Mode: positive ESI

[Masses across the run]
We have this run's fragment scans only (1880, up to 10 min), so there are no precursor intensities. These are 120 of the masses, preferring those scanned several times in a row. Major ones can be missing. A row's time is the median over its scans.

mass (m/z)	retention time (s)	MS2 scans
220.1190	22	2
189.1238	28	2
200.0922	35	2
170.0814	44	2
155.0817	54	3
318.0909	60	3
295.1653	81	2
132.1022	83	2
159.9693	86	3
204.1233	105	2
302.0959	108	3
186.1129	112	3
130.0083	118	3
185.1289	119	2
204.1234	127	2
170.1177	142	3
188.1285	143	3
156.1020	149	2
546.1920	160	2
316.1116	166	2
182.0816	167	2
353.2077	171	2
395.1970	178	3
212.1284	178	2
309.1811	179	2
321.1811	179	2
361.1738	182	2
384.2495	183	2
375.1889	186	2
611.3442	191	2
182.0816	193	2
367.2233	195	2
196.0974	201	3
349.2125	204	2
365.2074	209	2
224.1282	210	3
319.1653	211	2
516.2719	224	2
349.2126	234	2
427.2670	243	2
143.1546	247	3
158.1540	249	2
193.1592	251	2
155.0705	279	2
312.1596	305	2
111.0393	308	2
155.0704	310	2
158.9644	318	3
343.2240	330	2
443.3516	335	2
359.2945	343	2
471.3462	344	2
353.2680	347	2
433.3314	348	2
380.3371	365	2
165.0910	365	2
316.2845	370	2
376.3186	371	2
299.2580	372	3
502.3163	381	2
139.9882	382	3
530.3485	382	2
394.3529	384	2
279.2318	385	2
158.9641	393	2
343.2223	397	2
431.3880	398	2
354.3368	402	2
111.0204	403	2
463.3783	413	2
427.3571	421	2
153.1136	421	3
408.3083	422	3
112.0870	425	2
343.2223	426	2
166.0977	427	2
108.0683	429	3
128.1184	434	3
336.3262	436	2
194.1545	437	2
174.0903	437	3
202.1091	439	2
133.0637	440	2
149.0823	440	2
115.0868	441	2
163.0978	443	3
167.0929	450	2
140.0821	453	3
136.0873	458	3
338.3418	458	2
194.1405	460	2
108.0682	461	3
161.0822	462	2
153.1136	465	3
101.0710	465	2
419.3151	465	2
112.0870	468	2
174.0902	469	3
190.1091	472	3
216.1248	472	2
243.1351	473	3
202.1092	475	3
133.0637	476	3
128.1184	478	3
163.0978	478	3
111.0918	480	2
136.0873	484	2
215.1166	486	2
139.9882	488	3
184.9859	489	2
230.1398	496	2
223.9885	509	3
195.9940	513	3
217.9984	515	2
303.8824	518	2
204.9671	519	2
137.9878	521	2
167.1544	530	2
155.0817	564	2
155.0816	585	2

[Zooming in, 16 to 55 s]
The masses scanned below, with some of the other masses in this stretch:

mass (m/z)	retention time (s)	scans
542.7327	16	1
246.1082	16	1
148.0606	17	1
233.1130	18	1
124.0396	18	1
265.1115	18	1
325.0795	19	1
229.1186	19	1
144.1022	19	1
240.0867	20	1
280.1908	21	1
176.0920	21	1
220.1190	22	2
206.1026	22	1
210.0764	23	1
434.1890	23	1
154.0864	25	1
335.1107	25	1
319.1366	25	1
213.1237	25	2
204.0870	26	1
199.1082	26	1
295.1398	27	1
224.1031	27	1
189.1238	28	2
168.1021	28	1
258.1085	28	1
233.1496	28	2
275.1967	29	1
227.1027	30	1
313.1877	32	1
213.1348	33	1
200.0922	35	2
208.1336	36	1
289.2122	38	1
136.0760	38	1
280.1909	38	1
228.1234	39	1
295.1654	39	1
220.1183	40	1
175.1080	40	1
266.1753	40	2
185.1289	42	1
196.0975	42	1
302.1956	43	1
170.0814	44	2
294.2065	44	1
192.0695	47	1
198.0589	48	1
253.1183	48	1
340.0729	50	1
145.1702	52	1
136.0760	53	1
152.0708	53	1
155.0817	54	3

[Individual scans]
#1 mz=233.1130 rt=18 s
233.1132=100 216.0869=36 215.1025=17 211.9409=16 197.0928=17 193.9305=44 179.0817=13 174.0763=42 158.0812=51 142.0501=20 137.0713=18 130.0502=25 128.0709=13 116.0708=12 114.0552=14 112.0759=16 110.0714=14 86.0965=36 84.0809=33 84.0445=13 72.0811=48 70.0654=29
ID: Ion C9H17N2O5+, likely [M+H]+ of C9H16N2O5; structure open. (p = 0.82).
Peaks:
- 70.0654: C4H8N+ (C5H9NO5 lost)
- 72.0811: C4H10N+ (C5H7NO5 lost)
- 84.0445: C4H6NO+ (C5H11NO4 lost)
- 84.0809: C5H10N+ (C4H7NO5 lost)
- 86.0965: C5H12N+ (C4H5NO5 lost)
- 112.0759: C6H10NO+ (C3H7NO4 lost)
- 114.0552: C5H8NO2+ (C4H9NO3 lost)
- 116.0708: C5H10NO2+ (C4H7NO3 lost)
- 128.0709: C6H10NO2+ (C3H7NO3 lost)
- 130.0502: C5H8NO3+ (C4H9NO2 lost)
- 137.0713: C7H9N2O+
- 142.0501: C6H8NO3+ (C3H9NO2 lost)
- 158.0812: C7H12NO3+ (C2H5NO2 lost)
- 174.0763: C7H12NO4+ (C2H5NO lost)
- 179.0817: C9H11N2O2+ (3 H2O lost)
- 197.0928: C9H13N2O3+ (2 H2O lost)
- 215.1025: C9H15N2O4+ (H2O lost)
- 216.0869: C9H14NO5+ (NH3 lost)
- 233.1132: precursor

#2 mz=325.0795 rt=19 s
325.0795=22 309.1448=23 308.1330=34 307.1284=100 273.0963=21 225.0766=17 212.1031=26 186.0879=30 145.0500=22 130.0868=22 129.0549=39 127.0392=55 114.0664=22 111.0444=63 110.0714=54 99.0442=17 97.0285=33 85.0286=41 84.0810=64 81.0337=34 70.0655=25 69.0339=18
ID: Small ions: 145.0500 C6H9O4+, 130.0868 C6H12NO2+, 129.0549 C6H9O3+, 127.0392 C6H7O3+, 114.0664 C4H8N3O+, 111.0444 C6H7O2+, 110.0714 C5H8N3+, 99.0442 C5H7O2+, 97.0285 C5H5O2+, 85.0286 C4H5O2+, 84.0810 C5H10N+, 81.0337 C5H5O+, 70.0655 C4H8N+, 69.0339 C4H5O+. Often a marker: 110.0714 (histidine immonium), 84.0810 (lysine or pipecolate immonium), 70.0655 (proline immonium); isomers are possible.

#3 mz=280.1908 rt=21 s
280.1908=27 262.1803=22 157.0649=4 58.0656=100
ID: Ion C16H26NO3+, likely [M+H]+ of C16H25NO3; structure open. (p = 0.99).
Peaks:
- 58.0656: C3H8N+
- 262.1803: C16H24NO2+ (H2O lost)
- 280.1908: precursor
Candidates for C16H25NO3 [M+H]+, with the chance of each:
- 13% Axomadol, COc1cccc(C2(O)CC(O)CCC2CN(C)C)c1
- 8% CN(C)CC(c1ccc(O)cc1)C1(O)CCCC(O)C1
- 4% CN(C)CC(c1ccc(O)cc1)C1(O)CCC(O)CC1
- 75% other

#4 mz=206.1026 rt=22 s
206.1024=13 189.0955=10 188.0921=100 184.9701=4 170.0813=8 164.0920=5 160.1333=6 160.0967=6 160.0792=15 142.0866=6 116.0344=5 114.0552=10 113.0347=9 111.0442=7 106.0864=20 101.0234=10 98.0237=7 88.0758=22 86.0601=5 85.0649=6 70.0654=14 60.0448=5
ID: Ion formula probably C8H16NO5+. This scan alone may not settle the call. (p = 0.83).
Peaks:
- 60.0448: C2H6NO+ (C6H10O4 lost)
- 70.0654: C4H8N+ (C4H8O5 lost)
- 85.0649: C5H9O+ (C3H7NO4 lost)
- 86.0601: C4H8NO+ (C4H8O4 lost)
- 88.0758: C4H10NO+ (C4H6O4 lost)
- 98.0237: C4H4NO2+
- 101.0234: C4H5O3+ (C4H11NO2 lost)
- 106.0864: C4H12NO2+ (C4H4O3 lost)
- 111.0442: C6H7O2+
- 114.0552: C5H8NO2+ (C3H8O3 lost)
- 116.0344: C4H6NO3+ (C4H10O2 lost)
- 142.0866: C7H12NO2+ (CH2O2 + H2O lost)
- 160.0967: C7H14NO3+ (CH2O2 lost)
- 164.0920: C6H14NO4+ (C2H2O lost)
- 170.0813: C8H12NO3+ (2 H2O lost)
- 188.0921: C8H14NO4+ (H2O lost)
- 206.1024: precursor
Candidates for C8H15NO5 [M+H]+, with the chance of each:
- 14% 2-(Acetylamino)-2,6-Dideoxy-Alpha-Galactopyranose, CC(=O)NC1C(O)OC(C)C(O)C1O
- 6% CC(CO)NC(CCC(=O)O)C(=O)O
- 80% other

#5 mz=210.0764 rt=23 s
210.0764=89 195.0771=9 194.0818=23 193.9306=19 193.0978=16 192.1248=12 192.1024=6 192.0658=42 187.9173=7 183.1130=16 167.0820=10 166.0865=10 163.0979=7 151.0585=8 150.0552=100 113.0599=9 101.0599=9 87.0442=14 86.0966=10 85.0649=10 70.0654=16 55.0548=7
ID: Ion C10H12NO4+, likely [M+H]+ of C10H11NO4; structure open. (p = 0.84).
Peaks:
- 55.0548: C4H7+ (C6H5NO4 lost)
- 70.0654: C4H8N+ (C6H4O4 lost)
- 85.0649: C5H9O+ (C5H3NO3 lost)
- 87.0442: C4H7O2+ (C6H5NO2 lost)
- 101.0599: C5H9O2+ (C5H3NO2 lost)
- 113.0599: C6H9O2+ (C4H3NO2 lost)
- 150.0552: C8H8NO2+ (C2H4O2 lost)
- 166.0865: C9H12NO2+ (CO2 lost)
- 192.0658: C10H10NO3+ (H2O lost)
- 210.0764: precursor

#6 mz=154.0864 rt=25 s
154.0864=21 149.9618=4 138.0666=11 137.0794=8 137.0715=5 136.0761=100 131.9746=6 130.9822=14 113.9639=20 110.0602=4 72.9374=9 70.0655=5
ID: The ion is C8H12NO2+. (p = 1.00).
Peaks:
- 70.0655: C4H8N+ (C4H4O2 lost)
- 110.0602: C6H8NO+ (C2H4O lost)
- 136.0761: C8H10NO+ (H2O lost)
- 154.0864: precursor
Candidates for C8H11NO2 [M+H]+, with the chance of each:
- 6% 4-Deoxypyridoxine, Cc1ncc(CO)c(C)c1O
- 4% 2-(hydroxymethyl)-3,5-dimethyl-3H-pyridin-4-one, CC1=CN=C(CO)C(C)C1=O
- 90% other

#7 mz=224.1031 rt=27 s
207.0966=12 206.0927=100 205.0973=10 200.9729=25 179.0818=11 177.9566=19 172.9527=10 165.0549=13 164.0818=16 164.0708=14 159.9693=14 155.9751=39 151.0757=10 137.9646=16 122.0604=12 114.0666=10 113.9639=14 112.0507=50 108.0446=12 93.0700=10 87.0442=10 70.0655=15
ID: The ion is C10H14N3O3+. (p = 0.97).
Peaks:
- 70.0655: C4H8N+ (C6H6N2O3 lost)
- 87.0442: C4H7O2+ (C6H7N3O lost)
- 93.0700: C7H9+ (C3H5N3O3 lost)
- 108.0446: C6H6NO+ (C4H8N2O2 lost)
- 112.0507: C4H6N3O+ (C6H8O2 lost)
- 114.0666: C4H8N3O+ (C6H6O2 lost)
- 122.0604: C7H8NO+ (C3H6N2O2 lost)
- 151.0757: C9H11O2+ (CH3N3O lost)
- 164.0708: C9H10NO2+ (CH4N2O lost)
- 164.0818: C8H10N3O+ (C2H4O2 lost)
- 165.0549: C9H9O3+ (CH5N3 lost)
- 179.0818: C9H11N2O2+ (CH3NO lost)
- 206.0927: C10H12N3O2+ (H2O lost)

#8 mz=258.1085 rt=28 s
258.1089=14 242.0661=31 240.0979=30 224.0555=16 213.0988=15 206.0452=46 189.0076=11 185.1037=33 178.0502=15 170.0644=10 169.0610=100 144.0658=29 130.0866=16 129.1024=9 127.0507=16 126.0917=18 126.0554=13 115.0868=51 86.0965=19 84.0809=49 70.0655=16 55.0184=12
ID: Ion formula probably C10H16N3O5+. (p = 0.66).
Peaks:
- 55.0184: C3H3O+
- 70.0655: C4H8N+ (C6H8N2O5 lost)
- 84.0809: C5H10N+ (C5H6N2O5 lost)
- 86.0965: C5H12N+ (C5H4N2O5 lost)
- 115.0868: C5H11N2O+ (C5H5NO4 lost)
- 126.0554: C6H8NO2+ (C4H8N2O3 lost)
- 126.0917: C7H12NO+ (C3H4N2O4 lost)
- 127.0507: C5H7N2O2+ (C5H9NO3 lost)
- 129.1024: C6H13N2O+ (C4H3NO4 lost)
- 130.0866: C6H12NO2+ (C4H4N2O3 lost)
- 144.0658: C6H10NO3+ (C4H6N2O2 lost)
- 169.0610: C7H9N2O3+ (C3H7NO2 lost)
- 178.0502: C9H8NO3+
- 240.0979: C10H14N3O4+ (H2O lost)
- 258.1089: precursor

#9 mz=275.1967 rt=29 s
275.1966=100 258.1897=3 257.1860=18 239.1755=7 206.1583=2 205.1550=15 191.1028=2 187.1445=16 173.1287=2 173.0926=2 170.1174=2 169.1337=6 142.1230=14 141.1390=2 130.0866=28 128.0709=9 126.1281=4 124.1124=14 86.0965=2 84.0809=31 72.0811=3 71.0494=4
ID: Level 3: related to the [M+H]+ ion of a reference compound, CC(=O)NC(CCCCNC(C)CO)C(=O)O, with +C2H4 (+28.0313 Da). So [M+H]+ of C13H26N2O4. The link is tentative.
Peaks:
- 84.0809: C5H10N+ (C8H17NO4 lost)
- 86.0965: C5H12N+ (C8H15NO4 lost)
- 124.1124: C8H14N+ (C5H13NO4 lost)
- 126.1281: C8H16N+ (C5H11NO4 lost)
- 130.0866: C6H12NO2+ (C7H15NO2 lost)
- 141.1390: C8H17N2+ (C5H10O4 lost)
- 142.1230: C8H16NO+ (C5H11NO3 lost)
- 169.1337: C9H17N2O+ (C4H10O3 lost)
- 170.1174: C9H16NO2+ (C4H11NO2 lost)
- 187.1445: C9H19N2O2+ (C4H8O2 lost)
- 205.1550: C9H21N2O3+ (C4H6O lost)
- 239.1755: C13H23N2O2+ (2 H2O lost)
- 257.1860: C13H25N2O3+ (H2O lost)
- 275.1966: precursor

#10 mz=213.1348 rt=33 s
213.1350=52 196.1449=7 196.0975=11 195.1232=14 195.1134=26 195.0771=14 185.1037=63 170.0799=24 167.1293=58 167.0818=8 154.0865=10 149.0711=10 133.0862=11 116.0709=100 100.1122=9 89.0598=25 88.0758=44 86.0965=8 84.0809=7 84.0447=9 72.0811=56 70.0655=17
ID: Ion C9H17N4O2+, likely [M+H]+ of C9H16N4O2; structure open. (p = 0.77). Likely class: Carboxylic acids and derivatives.
Peaks:
- 70.0655: C4H8N+ (C5H9N3O2 lost)
- 72.0811: C4H10N+ (C5H7N3O2 lost)
- 84.0447: C4H6NO+ (C5H11N3O lost)
- 84.0809: C5H10N+ (C4H7N3O2 lost)
- 86.0965: C5H12N+ (C4H5N3O2 lost)
- 88.0758: C4H10NO+ (C5H7N3O lost)
- 100.1122: C6H14N+ (C3H3N3O2 lost)
- 116.0709: C5H10NO2+ (C4H7N3 lost)
- 149.0711: C8H9N2O+
- 154.0865: C8H12NO2+ (CH5N3 lost)
- 167.0818: C8H11N2O2+ (CH6N2 lost)
- 167.1293: C8H15N4+ (CH2O2 lost)
- 170.0799: C6H10N4O2+•
- 185.1037: C7H13N4O2+ (C2H4 lost)
- 213.1350: precursor

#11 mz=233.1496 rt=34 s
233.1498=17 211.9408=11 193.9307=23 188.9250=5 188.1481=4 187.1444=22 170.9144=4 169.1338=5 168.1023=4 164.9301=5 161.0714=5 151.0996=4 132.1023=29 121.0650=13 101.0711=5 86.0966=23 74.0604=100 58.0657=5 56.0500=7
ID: Ion C10H21N2O4+, likely [M+H]+ of C10H20N2O4; structure open. (p = 0.96). Likely class: Carboxylic acids and derivatives.
Peaks:
- 56.0500: C3H6N+ (C7H15NO4 lost)
- 58.0657: C3H8N+ (C7H13NO4 lost)
- 74.0604: C3H8NO+ (C7H13NO3 lost)
- 86.0966: C5H12N+ (C5H9NO4 lost)
- 101.0711: C4H9N2O+ (C6H12O3 lost)
- 121.0650: C8H9O+
- 132.1023: C6H14NO2+ (C4H7NO2 lost)
- 168.1023: C9H14NO2+
- 169.1338: C9H17N2O+ (CH2O2 + H2O lost)
- 187.1444: C9H19N2O2+ (CH2O2 lost)
- 233.1498: precursor

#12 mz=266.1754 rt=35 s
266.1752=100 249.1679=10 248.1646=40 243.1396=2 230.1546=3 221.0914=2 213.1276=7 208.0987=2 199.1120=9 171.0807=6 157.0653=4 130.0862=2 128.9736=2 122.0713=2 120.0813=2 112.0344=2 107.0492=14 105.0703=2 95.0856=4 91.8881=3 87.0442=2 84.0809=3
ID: The ion is C15H24NO3+. (p = 1.00).
Peaks:
- 84.0809: C5H10N+ (C10H14O3 lost)
- 87.0442: C4H7O2+ (C11H17NO lost)
- 95.0856: C7H11+ (C8H13NO3 lost)
- 105.0703: C8H9+ (C7H15NO3 lost)
- 107.0492: C7H7O+ (C8H17NO2 lost)
- 120.0813: C8H10N+ (C7H14O3 lost)
- 130.0862: C6H12NO2+ (C9H12O lost)
- 171.0807: C12H11O+
- 199.1120: C14H15O+
- 213.1276: C15H17O+ (2 H2O + NH3 lost)
- 230.1546: C15H20NO+ (2 H2O lost)
- 248.1646: C15H22NO2+ (H2O lost)
- 266.1752: precursor

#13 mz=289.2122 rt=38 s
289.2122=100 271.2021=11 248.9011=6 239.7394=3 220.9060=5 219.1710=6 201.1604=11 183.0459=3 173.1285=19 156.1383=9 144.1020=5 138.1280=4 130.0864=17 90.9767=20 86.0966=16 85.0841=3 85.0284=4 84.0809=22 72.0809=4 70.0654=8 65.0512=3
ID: Ion formula probably C14H29N2O4+. (p = 0.77).
Peaks:
- 70.0654: C4H8N+
- 72.0809: C4H10N+
- 84.0809: C5H10N+
- 85.0284: C4H5O2+
- 86.0966: C5H12N+
- 130.0864: C6H12NO2+ (C8H17NO2 lost)
- 138.1280: C9H16N+ (C5H13NO4 lost)
- 144.1020: C7H14NO2+ (C7H15NO2 lost)
- 156.1383: C9H18NO+ (C5H11NO3 lost)
- 173.1285: C8H17N2O2+ (C6H12O2 lost)
- 201.1604: C10H21N2O2+ (C4H8O2 lost)
- 219.1710: C10H23N2O3+ (C4H6O lost)
- 271.2021: C14H27N2O3+ (H2O lost)
- 289.2122: precursor
Candidates for C14H28N2O4 [M+H]+, with the chance of each:
- 5% CCCCCC(O)CC(=O)NC(CCCCN)C(=O)O (in silico)
- 4% NCCCCC(NC(=O)CCCCCCCO)C(=O)O (in silico)
- 4% 8-[[(1S)-5-amino-1-carboxypentyl]amino]octanoic acid, NCCCCC(NCCCCCCCC(=O)O)C(=O)O
- 87% other

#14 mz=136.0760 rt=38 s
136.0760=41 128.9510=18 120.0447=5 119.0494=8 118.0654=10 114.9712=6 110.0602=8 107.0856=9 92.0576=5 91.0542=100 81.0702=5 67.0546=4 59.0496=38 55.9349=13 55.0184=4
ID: The ion is C8H10NO+. (p = 1.00).
Peaks:
- 55.0184: C3H3O+ (C5H7N lost)
- 59.0496: C3H7O+ (C5H3N lost)
- 67.0546: C5H7+ (C3H3NO lost)
- 81.0702: C6H9+ (C2HNO lost)
- 91.0542: C7H7+ (CH3NO lost)
- 110.0602: C6H8NO+ (C2H2 lost)
- 118.0654: C8H8N+ (H2O lost)
- 119.0494: C8H7O+ (NH3 lost)
- 120.0447: C7H6NO+ (CH4 lost)
- 136.0760: precursor

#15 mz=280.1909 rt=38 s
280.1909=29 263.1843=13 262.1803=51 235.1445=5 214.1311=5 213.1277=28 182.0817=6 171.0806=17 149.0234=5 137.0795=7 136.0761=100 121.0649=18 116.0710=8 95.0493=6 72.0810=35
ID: The ion is C16H26NO3+. (p = 0.99).
Peaks:
- 72.0810: C4H10N+
- 95.0493: C6H7O+ (C10H19NO2 lost)
- 116.0710: C5H10NO2+ (C11H16O lost)
- 121.0649: C8H9O+ (C8H17NO2 lost)
- 136.0761: C8H10NO+ (C8H16O2 lost)
- 149.0234: C8H5O3+
- 182.0817: C9H12NO3+ (C7H14 lost)
- 213.1277: C15H17O+
- 262.1803: C16H24NO2+ (H2O lost)
- 280.1909: precursor

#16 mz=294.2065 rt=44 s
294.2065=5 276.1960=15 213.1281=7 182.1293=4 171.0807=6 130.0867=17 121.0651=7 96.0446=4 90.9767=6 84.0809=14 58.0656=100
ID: The ion is C17H28NO3+. (p = 1.00). Likely class: Phenol ethers.
Peaks:
- 58.0656: C3H8N+
- 84.0809: C5H10N+
- 96.0446: C5H6NO+ (C12H22O2 lost)
- 121.0651: C8H9O+ (C9H19NO2 lost)
- 130.0867: C6H12NO2+ (C11H16O lost)
- 213.1281: C15H17O+
- 276.1960: C17H26NO2+ (H2O lost)
- 294.2065: precursor

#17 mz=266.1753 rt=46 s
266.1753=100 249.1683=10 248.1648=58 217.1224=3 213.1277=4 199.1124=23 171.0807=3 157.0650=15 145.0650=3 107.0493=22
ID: The ion is C15H24NO3+. (p = 1.00).
Peaks:
- 107.0493: C7H7O+ (C8H17NO2 lost)
- 145.0650: C10H9O+
- 171.0807: C12H11O+
- 199.1124: C14H15O+
- 213.1277: C15H17O+ (2 H2O + NH3 lost)
- 217.1224: C14H17O2+
- 248.1648: C15H22NO2+ (H2O lost)
- 266.1753: precursor

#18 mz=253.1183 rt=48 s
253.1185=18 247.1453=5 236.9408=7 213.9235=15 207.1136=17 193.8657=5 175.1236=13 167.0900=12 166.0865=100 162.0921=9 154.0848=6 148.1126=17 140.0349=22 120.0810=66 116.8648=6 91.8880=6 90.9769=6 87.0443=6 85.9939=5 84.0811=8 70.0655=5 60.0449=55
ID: Tentative: Ser-phe (C12H16N2O4, [M+H]+), C(Cc1ccccc1)(NC(=O)C(N)CO)C(=O)O, or a close isomer. Belongs to Organic acids and derivatives > Carboxylic acids and derivatives.
Peaks:
- 60.0449: C2H6NO+ (C10H11NO3 lost)
- 70.0655: C4H8N+ (C8H9NO4 lost)
- 84.0811: C5H10N+ (C7H7NO4 lost)
- 120.0810: C8H10N+ (C4H7NO4 lost)
- 162.0921: C10H12NO+ (C2H5NO3 lost)
- 166.0865: C9H12NO2+ (C3H5NO2 lost)
- 207.1136: C11H15N2O2+ (CH2O2 lost)
- 253.1185: precursor

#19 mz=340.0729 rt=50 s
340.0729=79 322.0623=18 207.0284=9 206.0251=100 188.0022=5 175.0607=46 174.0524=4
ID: Ion formula probably C15H15N3NaO3S+. (p = 0.68). Likely class: Benzimidazoles.
Peaks:
- 174.0524: C8H9NNaO2+ (C7H6N2OS lost)
- 175.0607: C8H10NNaO2+•
- 206.0251: C8H9NNaO2S+ (C7H6N2O lost)
- 322.0623: C15H13N3NaO2S+ (H2O lost)
- 340.0729: precursor

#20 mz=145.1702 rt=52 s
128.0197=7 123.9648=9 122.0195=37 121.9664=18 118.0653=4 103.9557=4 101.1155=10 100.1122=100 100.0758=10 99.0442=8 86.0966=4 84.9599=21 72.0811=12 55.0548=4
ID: Ion C8H21N2+, likely [M+H]+ of C8H20N2; structure open. (p = 0.93). Likely class: Organonitrogen compounds.
Peaks:
- 55.0548: C4H7+
- 72.0811: C4H10N+ (C4H11N lost)
- 86.0966: C5H12N+ (C3H9N lost)
- 100.1122: C6H14N+ (C2H7N lost)

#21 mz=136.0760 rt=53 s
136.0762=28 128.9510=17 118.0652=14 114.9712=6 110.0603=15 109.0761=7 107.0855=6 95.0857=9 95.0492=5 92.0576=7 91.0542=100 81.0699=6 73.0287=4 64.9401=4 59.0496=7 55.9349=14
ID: The ion is C8H10NO+. (p = 1.00).
Peaks:
- 59.0496: C3H7O+ (C5H3N lost)
- 81.0699: C6H9+ (C2HNO lost)
- 91.0542: C7H7+ (CH3NO lost)
- 95.0492: C6H7O+ (C2H3N lost)
- 110.0603: C6H8NO+ (C2H2 lost)
- 118.0652: C8H8N+ (H2O lost)
- 136.0762: precursor

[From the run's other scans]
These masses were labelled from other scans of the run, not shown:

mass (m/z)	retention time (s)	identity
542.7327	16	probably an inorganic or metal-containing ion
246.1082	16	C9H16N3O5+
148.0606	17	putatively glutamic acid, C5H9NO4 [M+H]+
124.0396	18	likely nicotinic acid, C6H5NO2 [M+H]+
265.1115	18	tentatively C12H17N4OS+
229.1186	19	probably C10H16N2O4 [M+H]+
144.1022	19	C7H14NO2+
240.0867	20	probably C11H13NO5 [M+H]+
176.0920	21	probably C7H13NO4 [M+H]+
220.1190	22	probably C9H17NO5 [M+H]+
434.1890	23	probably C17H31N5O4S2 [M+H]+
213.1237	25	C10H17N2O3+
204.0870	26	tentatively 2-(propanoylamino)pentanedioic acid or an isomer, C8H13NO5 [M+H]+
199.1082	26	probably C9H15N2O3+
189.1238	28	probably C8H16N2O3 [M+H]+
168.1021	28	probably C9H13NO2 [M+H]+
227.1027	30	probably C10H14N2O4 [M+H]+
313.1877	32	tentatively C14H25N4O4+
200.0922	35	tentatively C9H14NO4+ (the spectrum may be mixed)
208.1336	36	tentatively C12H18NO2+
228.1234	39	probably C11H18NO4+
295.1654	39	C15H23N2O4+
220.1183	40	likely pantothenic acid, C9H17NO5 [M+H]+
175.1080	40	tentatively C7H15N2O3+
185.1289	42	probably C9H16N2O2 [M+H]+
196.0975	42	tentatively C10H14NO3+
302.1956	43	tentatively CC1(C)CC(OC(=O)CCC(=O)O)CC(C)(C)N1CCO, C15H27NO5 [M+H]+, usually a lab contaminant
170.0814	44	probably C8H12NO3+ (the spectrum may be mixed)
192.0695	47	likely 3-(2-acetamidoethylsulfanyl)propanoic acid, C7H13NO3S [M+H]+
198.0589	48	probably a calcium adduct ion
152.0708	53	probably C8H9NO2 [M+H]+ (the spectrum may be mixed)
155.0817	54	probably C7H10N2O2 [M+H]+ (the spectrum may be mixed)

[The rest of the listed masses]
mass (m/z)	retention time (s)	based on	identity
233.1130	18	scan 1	probably C9H16N2O5 [M+H]+
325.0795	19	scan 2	no label
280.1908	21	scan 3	probably C16H25NO3 [M+H]+
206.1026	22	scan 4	tentatively C8H16NO5+
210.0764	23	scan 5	probably C10H11NO4 [M+H]+
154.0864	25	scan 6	C8H12NO2+
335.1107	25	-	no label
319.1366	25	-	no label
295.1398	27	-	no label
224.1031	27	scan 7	C10H14N3O3+
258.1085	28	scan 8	tentatively C10H16N3O5+
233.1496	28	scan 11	probably C10H20N2O4 [M+H]+
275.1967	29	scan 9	probably C13H26N2O4 [M+H]+
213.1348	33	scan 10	probably C9H16N4O2 [M+H]+
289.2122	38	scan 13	tentatively C14H29N2O4+
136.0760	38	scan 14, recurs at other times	C8H10NO+ (perhaps background, or a peak's tail)
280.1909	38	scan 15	C16H26NO3+
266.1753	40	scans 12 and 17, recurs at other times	C15H24NO3+ (perhaps background, or a peak's tail)
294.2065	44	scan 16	C17H28NO3+
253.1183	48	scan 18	tentatively Ser-phe or an isomer, C12H16N2O4 [M+H]+
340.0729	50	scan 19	tentatively C15H15N3NaO3S+
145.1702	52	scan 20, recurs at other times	probably C8H20N2 [M+H]+ (perhaps background, or a peak's tail)
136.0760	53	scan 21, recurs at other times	C8H10NO+ (perhaps background, or a peak's tail)